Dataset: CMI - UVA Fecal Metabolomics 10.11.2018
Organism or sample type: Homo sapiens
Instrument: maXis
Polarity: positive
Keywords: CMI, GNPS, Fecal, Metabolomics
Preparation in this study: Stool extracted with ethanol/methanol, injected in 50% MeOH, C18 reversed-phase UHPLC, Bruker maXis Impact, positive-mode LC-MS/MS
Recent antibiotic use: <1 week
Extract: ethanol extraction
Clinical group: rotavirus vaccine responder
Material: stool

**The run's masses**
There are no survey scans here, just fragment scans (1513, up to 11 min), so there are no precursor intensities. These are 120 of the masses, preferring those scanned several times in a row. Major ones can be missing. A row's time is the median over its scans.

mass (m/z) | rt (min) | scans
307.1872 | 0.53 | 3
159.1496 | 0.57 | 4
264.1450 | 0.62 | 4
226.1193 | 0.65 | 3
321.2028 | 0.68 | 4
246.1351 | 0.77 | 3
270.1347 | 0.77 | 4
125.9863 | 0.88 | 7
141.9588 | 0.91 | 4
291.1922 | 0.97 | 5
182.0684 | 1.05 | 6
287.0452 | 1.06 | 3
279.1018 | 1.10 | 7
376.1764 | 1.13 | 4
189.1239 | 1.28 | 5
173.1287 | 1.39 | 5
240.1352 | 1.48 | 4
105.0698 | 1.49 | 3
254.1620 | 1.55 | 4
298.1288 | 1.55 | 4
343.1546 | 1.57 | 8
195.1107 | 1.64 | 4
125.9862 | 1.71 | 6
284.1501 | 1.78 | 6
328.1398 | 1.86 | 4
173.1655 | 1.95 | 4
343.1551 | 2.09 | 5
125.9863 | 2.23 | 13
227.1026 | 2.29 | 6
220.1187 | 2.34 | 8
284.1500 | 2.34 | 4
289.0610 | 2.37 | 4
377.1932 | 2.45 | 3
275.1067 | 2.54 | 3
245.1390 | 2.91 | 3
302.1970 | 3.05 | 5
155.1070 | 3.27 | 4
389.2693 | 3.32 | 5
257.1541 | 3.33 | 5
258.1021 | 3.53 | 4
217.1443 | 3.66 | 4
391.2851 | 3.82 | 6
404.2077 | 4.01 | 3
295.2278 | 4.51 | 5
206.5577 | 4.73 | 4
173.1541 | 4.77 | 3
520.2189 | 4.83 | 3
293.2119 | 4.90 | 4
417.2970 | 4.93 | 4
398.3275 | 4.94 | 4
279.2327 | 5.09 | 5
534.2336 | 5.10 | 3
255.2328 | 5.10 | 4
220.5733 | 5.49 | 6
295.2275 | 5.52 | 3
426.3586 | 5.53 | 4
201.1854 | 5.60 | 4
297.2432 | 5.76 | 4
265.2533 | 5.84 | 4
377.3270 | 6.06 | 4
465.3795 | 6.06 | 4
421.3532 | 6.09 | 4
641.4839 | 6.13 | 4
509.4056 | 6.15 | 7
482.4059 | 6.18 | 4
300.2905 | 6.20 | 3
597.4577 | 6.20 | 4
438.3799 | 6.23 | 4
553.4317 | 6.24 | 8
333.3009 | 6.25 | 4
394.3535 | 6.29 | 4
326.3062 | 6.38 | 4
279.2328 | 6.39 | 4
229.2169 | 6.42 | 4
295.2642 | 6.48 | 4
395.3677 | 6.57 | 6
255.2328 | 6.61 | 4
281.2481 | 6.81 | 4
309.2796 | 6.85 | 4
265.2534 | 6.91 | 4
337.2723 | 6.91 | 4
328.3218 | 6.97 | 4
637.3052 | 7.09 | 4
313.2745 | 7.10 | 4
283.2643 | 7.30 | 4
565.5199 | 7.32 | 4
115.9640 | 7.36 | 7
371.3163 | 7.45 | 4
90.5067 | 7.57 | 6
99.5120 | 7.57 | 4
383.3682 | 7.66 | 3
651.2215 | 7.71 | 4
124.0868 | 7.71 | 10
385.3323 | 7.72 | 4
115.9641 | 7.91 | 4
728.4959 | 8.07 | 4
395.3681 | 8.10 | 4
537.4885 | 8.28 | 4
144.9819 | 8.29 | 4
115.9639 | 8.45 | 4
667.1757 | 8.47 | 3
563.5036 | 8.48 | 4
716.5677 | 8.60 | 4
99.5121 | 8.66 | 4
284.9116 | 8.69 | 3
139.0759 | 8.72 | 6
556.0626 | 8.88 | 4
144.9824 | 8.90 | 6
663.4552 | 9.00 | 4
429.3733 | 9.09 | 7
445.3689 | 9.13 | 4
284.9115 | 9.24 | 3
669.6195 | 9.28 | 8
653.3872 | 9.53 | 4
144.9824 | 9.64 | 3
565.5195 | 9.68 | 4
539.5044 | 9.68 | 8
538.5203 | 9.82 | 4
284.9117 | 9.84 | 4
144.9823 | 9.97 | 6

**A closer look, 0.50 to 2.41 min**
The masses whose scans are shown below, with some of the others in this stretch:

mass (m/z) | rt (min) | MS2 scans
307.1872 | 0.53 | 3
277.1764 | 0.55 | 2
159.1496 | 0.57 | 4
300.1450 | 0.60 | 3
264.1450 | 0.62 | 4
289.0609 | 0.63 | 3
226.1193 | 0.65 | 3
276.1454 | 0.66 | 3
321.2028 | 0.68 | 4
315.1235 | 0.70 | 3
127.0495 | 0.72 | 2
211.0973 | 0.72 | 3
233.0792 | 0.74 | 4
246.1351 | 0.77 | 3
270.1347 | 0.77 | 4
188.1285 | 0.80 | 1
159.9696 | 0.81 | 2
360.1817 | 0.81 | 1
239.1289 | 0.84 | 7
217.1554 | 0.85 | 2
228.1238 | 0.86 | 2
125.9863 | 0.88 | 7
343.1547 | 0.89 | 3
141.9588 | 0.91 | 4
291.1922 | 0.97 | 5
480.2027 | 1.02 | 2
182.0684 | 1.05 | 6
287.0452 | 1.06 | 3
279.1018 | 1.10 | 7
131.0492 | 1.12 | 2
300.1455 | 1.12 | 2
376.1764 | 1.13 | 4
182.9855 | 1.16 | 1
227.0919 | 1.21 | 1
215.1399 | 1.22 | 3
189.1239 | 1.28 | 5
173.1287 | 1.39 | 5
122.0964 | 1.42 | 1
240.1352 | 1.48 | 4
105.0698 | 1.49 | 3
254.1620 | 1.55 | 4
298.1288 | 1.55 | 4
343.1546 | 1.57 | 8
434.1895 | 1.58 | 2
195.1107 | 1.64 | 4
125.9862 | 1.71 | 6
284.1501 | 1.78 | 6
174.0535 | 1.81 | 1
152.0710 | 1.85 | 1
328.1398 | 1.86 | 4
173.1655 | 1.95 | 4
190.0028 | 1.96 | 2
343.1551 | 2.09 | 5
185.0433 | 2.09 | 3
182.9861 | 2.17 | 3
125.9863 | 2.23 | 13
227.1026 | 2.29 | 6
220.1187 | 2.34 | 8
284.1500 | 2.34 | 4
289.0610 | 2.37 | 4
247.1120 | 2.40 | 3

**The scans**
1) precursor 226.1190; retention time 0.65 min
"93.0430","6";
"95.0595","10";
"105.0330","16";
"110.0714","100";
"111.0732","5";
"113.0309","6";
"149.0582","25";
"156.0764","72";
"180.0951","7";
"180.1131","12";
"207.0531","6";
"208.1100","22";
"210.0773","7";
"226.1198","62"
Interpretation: Likely formula C10H15N3O3 ([M+H]+, ion C10H16N3O3+). Estimated probability 0.88.
Assigned peaks: 95.0595 C5H7N2+; 105.0330 C7H5O+; 110.0714 C5H8N3+; 149.0582 C7H7N3O+•; 156.0764 C6H10N3O2+; 180.1131 C9H14N3O+; 226.1198 precursor
Possible structures for C10H15N3O3 [M+H]+ (probability): 0.10 His-C4:0, CCCC(=O)NC(Cc1ncc[nH]1)C(=O)O; 0.09 C4:0 N-Acyl Histidine, CCCC(=O)NC(Cc1cnc[nH]1)C(=O)O (in silico); 0.03 CC(C)C(=O)NC(Cc1cnc[nH]1)C(=O)O (in silico); 0.78 not listed

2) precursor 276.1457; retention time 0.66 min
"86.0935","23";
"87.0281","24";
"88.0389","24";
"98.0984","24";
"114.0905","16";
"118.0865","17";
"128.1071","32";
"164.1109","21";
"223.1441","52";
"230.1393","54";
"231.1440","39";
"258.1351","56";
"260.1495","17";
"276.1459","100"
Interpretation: Ion formula C12H22NO6+; adduct and structure open. This scan alone may not settle the call.

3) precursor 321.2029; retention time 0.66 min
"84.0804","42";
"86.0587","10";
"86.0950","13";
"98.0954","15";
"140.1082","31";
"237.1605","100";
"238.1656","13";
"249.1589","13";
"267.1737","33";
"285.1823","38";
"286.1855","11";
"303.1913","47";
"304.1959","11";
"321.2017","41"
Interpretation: Likely formula C14H28N2O6 ([M+H]+, ion C14H29N2O6+). This scan alone may not settle the call. Estimated probability 0.91.
Assigned peaks: 84.0804 C5H10N+; 237.1605 C13H21N2O2+; 249.1589 C14H21N2O2+; 285.1823 C14H25N2O4+; 303.1913 C14H27N2O5+; 321.2017 precursor
Possible structures for C14H28N2O6 [M+H]+ (probability): 0.18 CCC(=O)NCCCCCNCC(=O)C(O)C(O)C(O)CO (in silico); 0.82 not listed

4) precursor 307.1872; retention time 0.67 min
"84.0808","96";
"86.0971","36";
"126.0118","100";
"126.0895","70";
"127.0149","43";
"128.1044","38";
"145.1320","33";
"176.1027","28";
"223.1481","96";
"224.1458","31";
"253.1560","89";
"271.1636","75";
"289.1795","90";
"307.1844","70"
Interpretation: Mass differences fit 3 H2O to 253.1560. Low-mass fragments fit 86.0971 C5H12N+, 84.0808 C5H10N+.

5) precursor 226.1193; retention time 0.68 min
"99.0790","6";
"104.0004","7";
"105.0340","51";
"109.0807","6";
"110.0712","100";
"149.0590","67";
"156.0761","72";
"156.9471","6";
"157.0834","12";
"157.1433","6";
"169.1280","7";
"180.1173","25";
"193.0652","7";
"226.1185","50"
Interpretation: Tentatively His-C4:0, CCCC(=O)NC(Cc1ncc[nH]1)C(=O)O (C10H15N3O3, [M+H]+). Estimated probability 0.51. Likely class: Carboxylic acids and derivatives.
Assigned peaks: 105.0340 C7H5O+; 110.0712 C5H8N3+; 149.0590 C9H9O2+; 156.0761 C6H10N3O2+; 226.1185 precursor
Possible structures for C10H15N3O3 [M+H]+ (probability): 0.51 His-C4:0, CCCC(=O)NC(Cc1ncc[nH]1)C(=O)O; 0.49 not listed

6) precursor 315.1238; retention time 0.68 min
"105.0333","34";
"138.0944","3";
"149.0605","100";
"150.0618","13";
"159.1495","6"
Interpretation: [M+H]+ of C18H18O5, probably Diethylene glycol dibenzoate, O=C(OCCOCCOC(=O)c1ccccc1)c1ccccc1. This scan alone may not settle the call. Estimated probability 0.87.
Assigned peaks: 105.0333 C7H5O+ benzoyl; 149.0605 C9H9O2+ (piece *CCOC(=O)c1ccccc1)
Possible structures for C18H18O5 [M+H]+ (probability): 0.87 Diethylene glycol dibenzoate, O=C(OCCOCCOC(=O)c1ccccc1)c1ccccc1; 0.13 not listed

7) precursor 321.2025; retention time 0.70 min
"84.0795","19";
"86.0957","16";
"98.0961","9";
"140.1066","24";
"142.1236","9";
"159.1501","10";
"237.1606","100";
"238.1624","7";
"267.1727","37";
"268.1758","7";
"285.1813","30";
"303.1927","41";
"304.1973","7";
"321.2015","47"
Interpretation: Likely formula C14H28N2O6 ([M+H]+, ion C14H29N2O6+). Estimated probability 0.97. Likely class: Organooxygen compounds.
Assigned peaks: 86.0957 C5H12N+; 98.0961 C6H12N+; 140.1066 C8H14NO+; 142.1236 C8H16NO+; 159.1501 C8H19N2O+; 237.1606 C13H21N2O2+; 285.1813 C14H25N2O4+; 303.1927 C14H27N2O5+; 321.2015 precursor
Possible structures for C14H28N2O6 [M+H]+ (probability): 0.16 CCC(=O)NCCCCCNCC(=O)C(O)C(O)C(O)CO (in silico); 0.05 CNC(CCCCNCC(=O)C(O)C(O)C(O)CO)C(C)=O; 0.79 not listed

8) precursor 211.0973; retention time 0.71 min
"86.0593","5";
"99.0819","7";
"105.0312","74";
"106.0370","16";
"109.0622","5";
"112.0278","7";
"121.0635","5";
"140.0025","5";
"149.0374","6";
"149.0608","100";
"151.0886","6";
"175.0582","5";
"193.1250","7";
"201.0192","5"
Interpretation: [M+H]+ of C11H14O4, probably 2-(2-Hydroxyethoxy)ethyl benzoate, O=C(OCCOCCO)c1ccccc1. Estimated probability 0.70. Likely class: Benzene and substituted derivatives. This scan alone may not settle the call.
Assigned peaks: 149.0608 C9H9O2+ (piece *CCOC(=O)c1ccccc1)
Possible structures for C11H14O4 [M+H]+ (probability): 0.70 2-(2-Hydroxyethoxy)ethyl benzoate, O=C(OCCOCCO)c1ccccc1; 0.30 not listed

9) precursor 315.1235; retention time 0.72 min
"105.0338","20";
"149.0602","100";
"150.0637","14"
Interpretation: Tentatively Diethylene glycol dibenzoate, O=C(OCCOCCOC(=O)c1ccccc1)c1ccccc1 (C18H18O5, [M+H]+). This scan alone may not settle the call. Estimated probability 0.56.
Assigned peaks: 105.0338 C7H5O+; 149.0602 C9H9O2+
Possible structures for C18H18O5 [M+H]+ (probability): 0.56 Diethylene glycol dibenzoate, O=C(OCCOCCOC(=O)c1ccccc1)c1ccccc1; 0.06 2,2'-[Oxybis(2,1-ethanediyloxy)]dibenzaldehyde, O=Cc1ccccc1OCCOCCOc1ccccc1C=O; 0.38 not listed

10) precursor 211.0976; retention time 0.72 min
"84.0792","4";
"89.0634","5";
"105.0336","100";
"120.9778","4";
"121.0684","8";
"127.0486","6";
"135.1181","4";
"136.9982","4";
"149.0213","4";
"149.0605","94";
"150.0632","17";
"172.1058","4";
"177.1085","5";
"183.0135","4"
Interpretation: [M+H]+ of C11H14O4, probably 2-(2-Hydroxyethoxy)ethyl benzoate, O=C(OCCOCCO)c1ccccc1. This scan alone may not settle the call. Estimated probability 0.77.
Assigned peaks: 105.0336 C7H5O+ benzoyl; 149.0605 C9H9O2+ (piece *CCOC(=O)c1ccccc1)
Possible structures for C11H14O4 [M+H]+ (probability): 0.77 2-(2-Hydroxyethoxy)ethyl benzoate, O=C(OCCOCCO)c1ccccc1; 0.23 not listed

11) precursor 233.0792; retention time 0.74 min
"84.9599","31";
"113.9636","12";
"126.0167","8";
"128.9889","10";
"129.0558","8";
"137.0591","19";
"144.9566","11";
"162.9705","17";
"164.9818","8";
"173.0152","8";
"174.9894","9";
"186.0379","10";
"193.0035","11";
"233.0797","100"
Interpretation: Ion formula C11H14NaO4+; adduct and structure open. This ion alone may not settle the call.

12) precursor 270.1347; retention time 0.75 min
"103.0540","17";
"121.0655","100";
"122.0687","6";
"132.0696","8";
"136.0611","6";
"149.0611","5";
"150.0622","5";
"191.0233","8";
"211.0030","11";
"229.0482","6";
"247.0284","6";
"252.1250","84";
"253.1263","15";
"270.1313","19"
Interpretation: Ion formula C13H20NO5+; adduct and structure open. This scan alone may not settle the call. Estimated probability 0.97.
Assigned peaks: 103.0540 C8H7+; 121.0655 C8H9O+; 136.0611 C4H10NO4+; 270.1313 precursor

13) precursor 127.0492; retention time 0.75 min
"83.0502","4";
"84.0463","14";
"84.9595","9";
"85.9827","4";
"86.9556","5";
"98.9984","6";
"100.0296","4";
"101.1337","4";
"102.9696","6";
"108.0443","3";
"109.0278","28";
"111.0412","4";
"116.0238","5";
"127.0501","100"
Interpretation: Not annotated.

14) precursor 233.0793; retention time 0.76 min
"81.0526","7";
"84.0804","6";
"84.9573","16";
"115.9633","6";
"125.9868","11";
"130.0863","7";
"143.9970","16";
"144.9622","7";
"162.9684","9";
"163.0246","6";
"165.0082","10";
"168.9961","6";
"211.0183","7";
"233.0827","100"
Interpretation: Low-mass fragments fit 130.0863 C6H12NO2+, 84.0804 C5H10N+.

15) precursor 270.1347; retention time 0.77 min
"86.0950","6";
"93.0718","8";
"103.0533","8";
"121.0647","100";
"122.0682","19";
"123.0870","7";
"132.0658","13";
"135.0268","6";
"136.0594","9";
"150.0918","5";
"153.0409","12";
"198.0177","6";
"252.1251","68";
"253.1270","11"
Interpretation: Likely formula C13H19NO5 ([M+H]+, ion C13H20NO5+). This scan alone may not settle the call. Estimated probability 0.73.
Assigned peaks: 121.0647 C8H9O+; 132.0658 C5H10NO3+; 150.0918 C9H12NO+

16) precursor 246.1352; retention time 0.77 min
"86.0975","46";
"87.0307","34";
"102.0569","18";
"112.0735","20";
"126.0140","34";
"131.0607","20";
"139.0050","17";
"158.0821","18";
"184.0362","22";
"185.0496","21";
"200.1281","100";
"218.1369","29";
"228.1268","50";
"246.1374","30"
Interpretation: Ion formula C11H20NO5+; adduct and structure open. This scan alone may not settle the call.

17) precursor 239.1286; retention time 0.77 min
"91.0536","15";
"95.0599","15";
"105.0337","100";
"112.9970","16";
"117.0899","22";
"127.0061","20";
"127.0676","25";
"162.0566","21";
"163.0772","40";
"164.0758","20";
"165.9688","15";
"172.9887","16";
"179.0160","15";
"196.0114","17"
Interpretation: Tentative composition C13H19O4+. Some main peaks are unassigned, so the spectrum may be mixed.

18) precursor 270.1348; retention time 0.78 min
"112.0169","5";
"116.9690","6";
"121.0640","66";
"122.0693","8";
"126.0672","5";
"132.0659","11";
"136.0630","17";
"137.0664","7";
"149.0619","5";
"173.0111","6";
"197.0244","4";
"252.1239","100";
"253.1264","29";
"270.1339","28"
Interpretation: Likely formula C13H19NO5 ([M+H]+, ion C13H20NO5+). This scan alone may not settle the call. Estimated probability 0.73.
Assigned peaks: 121.0640 C8H9O+; 132.0659 C5H10NO3+; 252.1239 C13H18NO4+; 270.1339 precursor

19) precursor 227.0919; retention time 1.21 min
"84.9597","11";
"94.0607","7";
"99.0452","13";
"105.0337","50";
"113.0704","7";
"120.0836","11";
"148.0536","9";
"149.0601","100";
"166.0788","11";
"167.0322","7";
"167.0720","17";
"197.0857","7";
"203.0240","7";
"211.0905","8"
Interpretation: Ion formula C11H15O5+; adduct and structure open. Estimated probability 0.99.
Assigned peaks: 105.0337 C7H5O+; 149.0601 C9H9O2+
Possible structures for C11H14O5 [M+H]+ (probability): 0.26 Genipin, COC(=O)C1=COC(O)C2C(CO)=CCC12; 0.74 not listed

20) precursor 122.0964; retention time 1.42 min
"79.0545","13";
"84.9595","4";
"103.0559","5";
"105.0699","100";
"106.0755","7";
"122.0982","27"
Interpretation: Ion formula C8H12N+; adduct and structure open. Estimated probability 1.00. Likely class: Benzene and substituted derivatives.
Assigned peaks: 79.0545 C6H7+; 105.0699 C8H9+

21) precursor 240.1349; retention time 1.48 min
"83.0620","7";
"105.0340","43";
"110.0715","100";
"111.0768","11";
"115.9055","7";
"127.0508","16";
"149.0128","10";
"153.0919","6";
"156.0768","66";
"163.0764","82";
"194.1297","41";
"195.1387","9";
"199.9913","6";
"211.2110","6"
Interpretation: Likely formula C11H17N3O3 ([M+H]+, ion C11H18N3O3+). Estimated probability 0.93. Likely class: Carboxylic acids and derivatives.
Assigned peaks: 105.0340 C7H5O+; 110.0715 C5H8N3+; 127.0508 C5H7N2O2+; 153.0919 C9H13O2+; 156.0768 C6H10N3O2+; 163.0764 C10H11O2+; 194.1297 C10H16N3O+
Possible structures for C11H17N3O3 [M+H]+ (probability): 0.22 CC(C)CC(=O)NC(Cc1cnc[nH]1)C(=O)O; 0.19 CCC(C)C(=O)NC(Cc1cnc[nH]1)C(=O)O; 0.06 CC(C)(C)C(=O)NC(Cc1cnc[nH]1)C(=O)O; 0.53 not listed

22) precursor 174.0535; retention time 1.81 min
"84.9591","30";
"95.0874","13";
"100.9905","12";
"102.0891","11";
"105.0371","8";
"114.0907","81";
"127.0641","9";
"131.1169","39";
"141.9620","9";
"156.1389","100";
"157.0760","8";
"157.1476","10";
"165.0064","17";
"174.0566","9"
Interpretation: Not annotated.

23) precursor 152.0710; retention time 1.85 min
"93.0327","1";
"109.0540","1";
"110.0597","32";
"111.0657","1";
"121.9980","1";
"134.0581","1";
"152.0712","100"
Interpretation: Tentative composition C8H10NO2+. The call may need more than this one scan. Estimated probability 0.65.
Assigned peaks: 93.0327 C6H5O+; 110.0597 C6H8NO+; 152.0712 precursor
Possible structures for C8H9NO2 [M+H]+ (probability): 0.56 Acetaminophen, CC(=O)Nc1ccc(O)cc1; 0.44 not listed

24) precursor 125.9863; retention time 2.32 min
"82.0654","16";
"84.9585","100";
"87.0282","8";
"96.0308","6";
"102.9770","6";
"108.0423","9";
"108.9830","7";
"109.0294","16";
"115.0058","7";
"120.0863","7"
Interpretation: Reads as inorganic or metal-containing ion. This scan alone may not settle the call. Estimated probability 0.78.

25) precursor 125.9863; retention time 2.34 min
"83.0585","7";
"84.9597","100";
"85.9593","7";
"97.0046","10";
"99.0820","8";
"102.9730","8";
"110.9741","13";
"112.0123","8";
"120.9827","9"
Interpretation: Reads as calcium adduct ion (CaC3H4NO2+). Estimated probability 0.65.

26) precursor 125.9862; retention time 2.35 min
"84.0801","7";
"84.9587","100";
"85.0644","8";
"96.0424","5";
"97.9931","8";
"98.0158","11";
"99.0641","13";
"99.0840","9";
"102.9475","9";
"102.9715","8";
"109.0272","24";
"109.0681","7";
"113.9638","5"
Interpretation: Reads as inorganic or metal-containing ion. Estimated probability 0.80.

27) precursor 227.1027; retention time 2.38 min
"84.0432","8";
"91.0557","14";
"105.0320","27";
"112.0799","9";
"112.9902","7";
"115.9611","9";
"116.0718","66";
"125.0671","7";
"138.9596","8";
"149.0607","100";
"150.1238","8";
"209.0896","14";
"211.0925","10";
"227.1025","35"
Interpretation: Tentative composition C10H15N2O4+.

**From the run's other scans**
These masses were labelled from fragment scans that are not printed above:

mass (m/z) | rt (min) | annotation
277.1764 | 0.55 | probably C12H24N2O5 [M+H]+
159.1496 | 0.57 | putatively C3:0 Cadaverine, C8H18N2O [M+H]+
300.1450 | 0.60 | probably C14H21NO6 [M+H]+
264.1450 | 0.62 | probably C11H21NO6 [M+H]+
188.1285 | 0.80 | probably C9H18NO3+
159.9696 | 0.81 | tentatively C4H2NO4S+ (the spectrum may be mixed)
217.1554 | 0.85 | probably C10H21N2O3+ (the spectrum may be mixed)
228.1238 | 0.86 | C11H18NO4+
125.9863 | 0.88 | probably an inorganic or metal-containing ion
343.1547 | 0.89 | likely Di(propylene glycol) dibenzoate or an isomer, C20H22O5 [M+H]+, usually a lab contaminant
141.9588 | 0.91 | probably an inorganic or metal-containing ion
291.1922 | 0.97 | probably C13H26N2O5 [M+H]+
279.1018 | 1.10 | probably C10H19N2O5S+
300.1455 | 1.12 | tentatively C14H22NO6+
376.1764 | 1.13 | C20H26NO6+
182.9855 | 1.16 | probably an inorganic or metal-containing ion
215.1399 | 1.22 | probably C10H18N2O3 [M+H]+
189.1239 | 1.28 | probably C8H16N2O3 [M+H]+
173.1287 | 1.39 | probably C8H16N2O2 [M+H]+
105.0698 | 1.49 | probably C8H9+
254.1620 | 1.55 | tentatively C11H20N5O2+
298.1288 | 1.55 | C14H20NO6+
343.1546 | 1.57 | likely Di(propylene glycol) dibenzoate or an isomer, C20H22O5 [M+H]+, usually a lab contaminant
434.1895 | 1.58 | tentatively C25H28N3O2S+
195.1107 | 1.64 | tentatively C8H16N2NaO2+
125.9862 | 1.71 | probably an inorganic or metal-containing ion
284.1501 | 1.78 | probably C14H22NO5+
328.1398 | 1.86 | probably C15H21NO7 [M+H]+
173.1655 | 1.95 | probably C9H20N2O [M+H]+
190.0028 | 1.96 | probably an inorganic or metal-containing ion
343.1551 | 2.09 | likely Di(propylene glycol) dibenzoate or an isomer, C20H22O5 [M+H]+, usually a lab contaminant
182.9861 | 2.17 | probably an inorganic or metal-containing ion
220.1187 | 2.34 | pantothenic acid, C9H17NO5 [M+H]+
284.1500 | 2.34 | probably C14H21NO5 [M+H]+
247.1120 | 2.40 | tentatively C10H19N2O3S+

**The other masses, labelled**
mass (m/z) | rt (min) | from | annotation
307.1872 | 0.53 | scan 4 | unknown
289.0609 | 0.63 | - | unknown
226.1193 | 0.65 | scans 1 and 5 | tentatively His-C4:0, C10H15N3O3 [M+H]+
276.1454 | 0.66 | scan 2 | probably C12H22NO6+
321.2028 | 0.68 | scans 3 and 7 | probably C14H28N2O6 [M+H]+
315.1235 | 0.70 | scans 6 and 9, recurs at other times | likely Diethylene glycol dibenzoate, C18H18O5 [M+H]+, usually a lab contaminant (perhaps background, or a peak's tail)
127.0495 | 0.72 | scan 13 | unknown
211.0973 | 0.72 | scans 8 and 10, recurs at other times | likely 2-(2-Hydroxyethoxy)ethyl benzoate, C11H14O4 [M+H]+, usually a lab contaminant (perhaps background, or a peak's tail)
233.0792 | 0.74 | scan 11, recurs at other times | probably C11H14NaO4+ (perhaps background, or a peak's tail)
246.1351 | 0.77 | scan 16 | probably C11H20NO5+
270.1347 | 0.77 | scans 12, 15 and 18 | probably C13H19NO5 [M+H]+
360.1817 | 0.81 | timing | probably [M+NH4]+ of the molecule that gives 343.1547 (likely Di(propylene glycol) dibenzoate or an isomer), usually a lab contaminant
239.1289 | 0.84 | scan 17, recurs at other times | tentatively C13H19O4+ (the spectrum may be mixed) (perhaps background, or a peak's tail)
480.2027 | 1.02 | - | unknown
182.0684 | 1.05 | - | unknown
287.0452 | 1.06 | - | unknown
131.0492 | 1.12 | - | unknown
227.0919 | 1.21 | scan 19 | C11H15O5+
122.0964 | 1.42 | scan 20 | C8H12N+
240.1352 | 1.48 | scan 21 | probably C11H17N3O3 [M+H]+
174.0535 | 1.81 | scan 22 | unknown
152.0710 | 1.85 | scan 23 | tentatively C8H10NO2+
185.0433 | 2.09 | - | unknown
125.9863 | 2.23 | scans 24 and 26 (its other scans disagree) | probably an inorganic or metal-containing ion
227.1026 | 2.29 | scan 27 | tentatively C10H15N2O4+
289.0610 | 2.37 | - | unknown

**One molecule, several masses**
- At 0.89 min, 2 masses probably come from one molecule, likely Di(propylene glycol) dibenzoate or an isomer (C20H22O5), usually a lab contaminant: 343.1547 [M+H]+ and 360.1817 [M+NH4]+.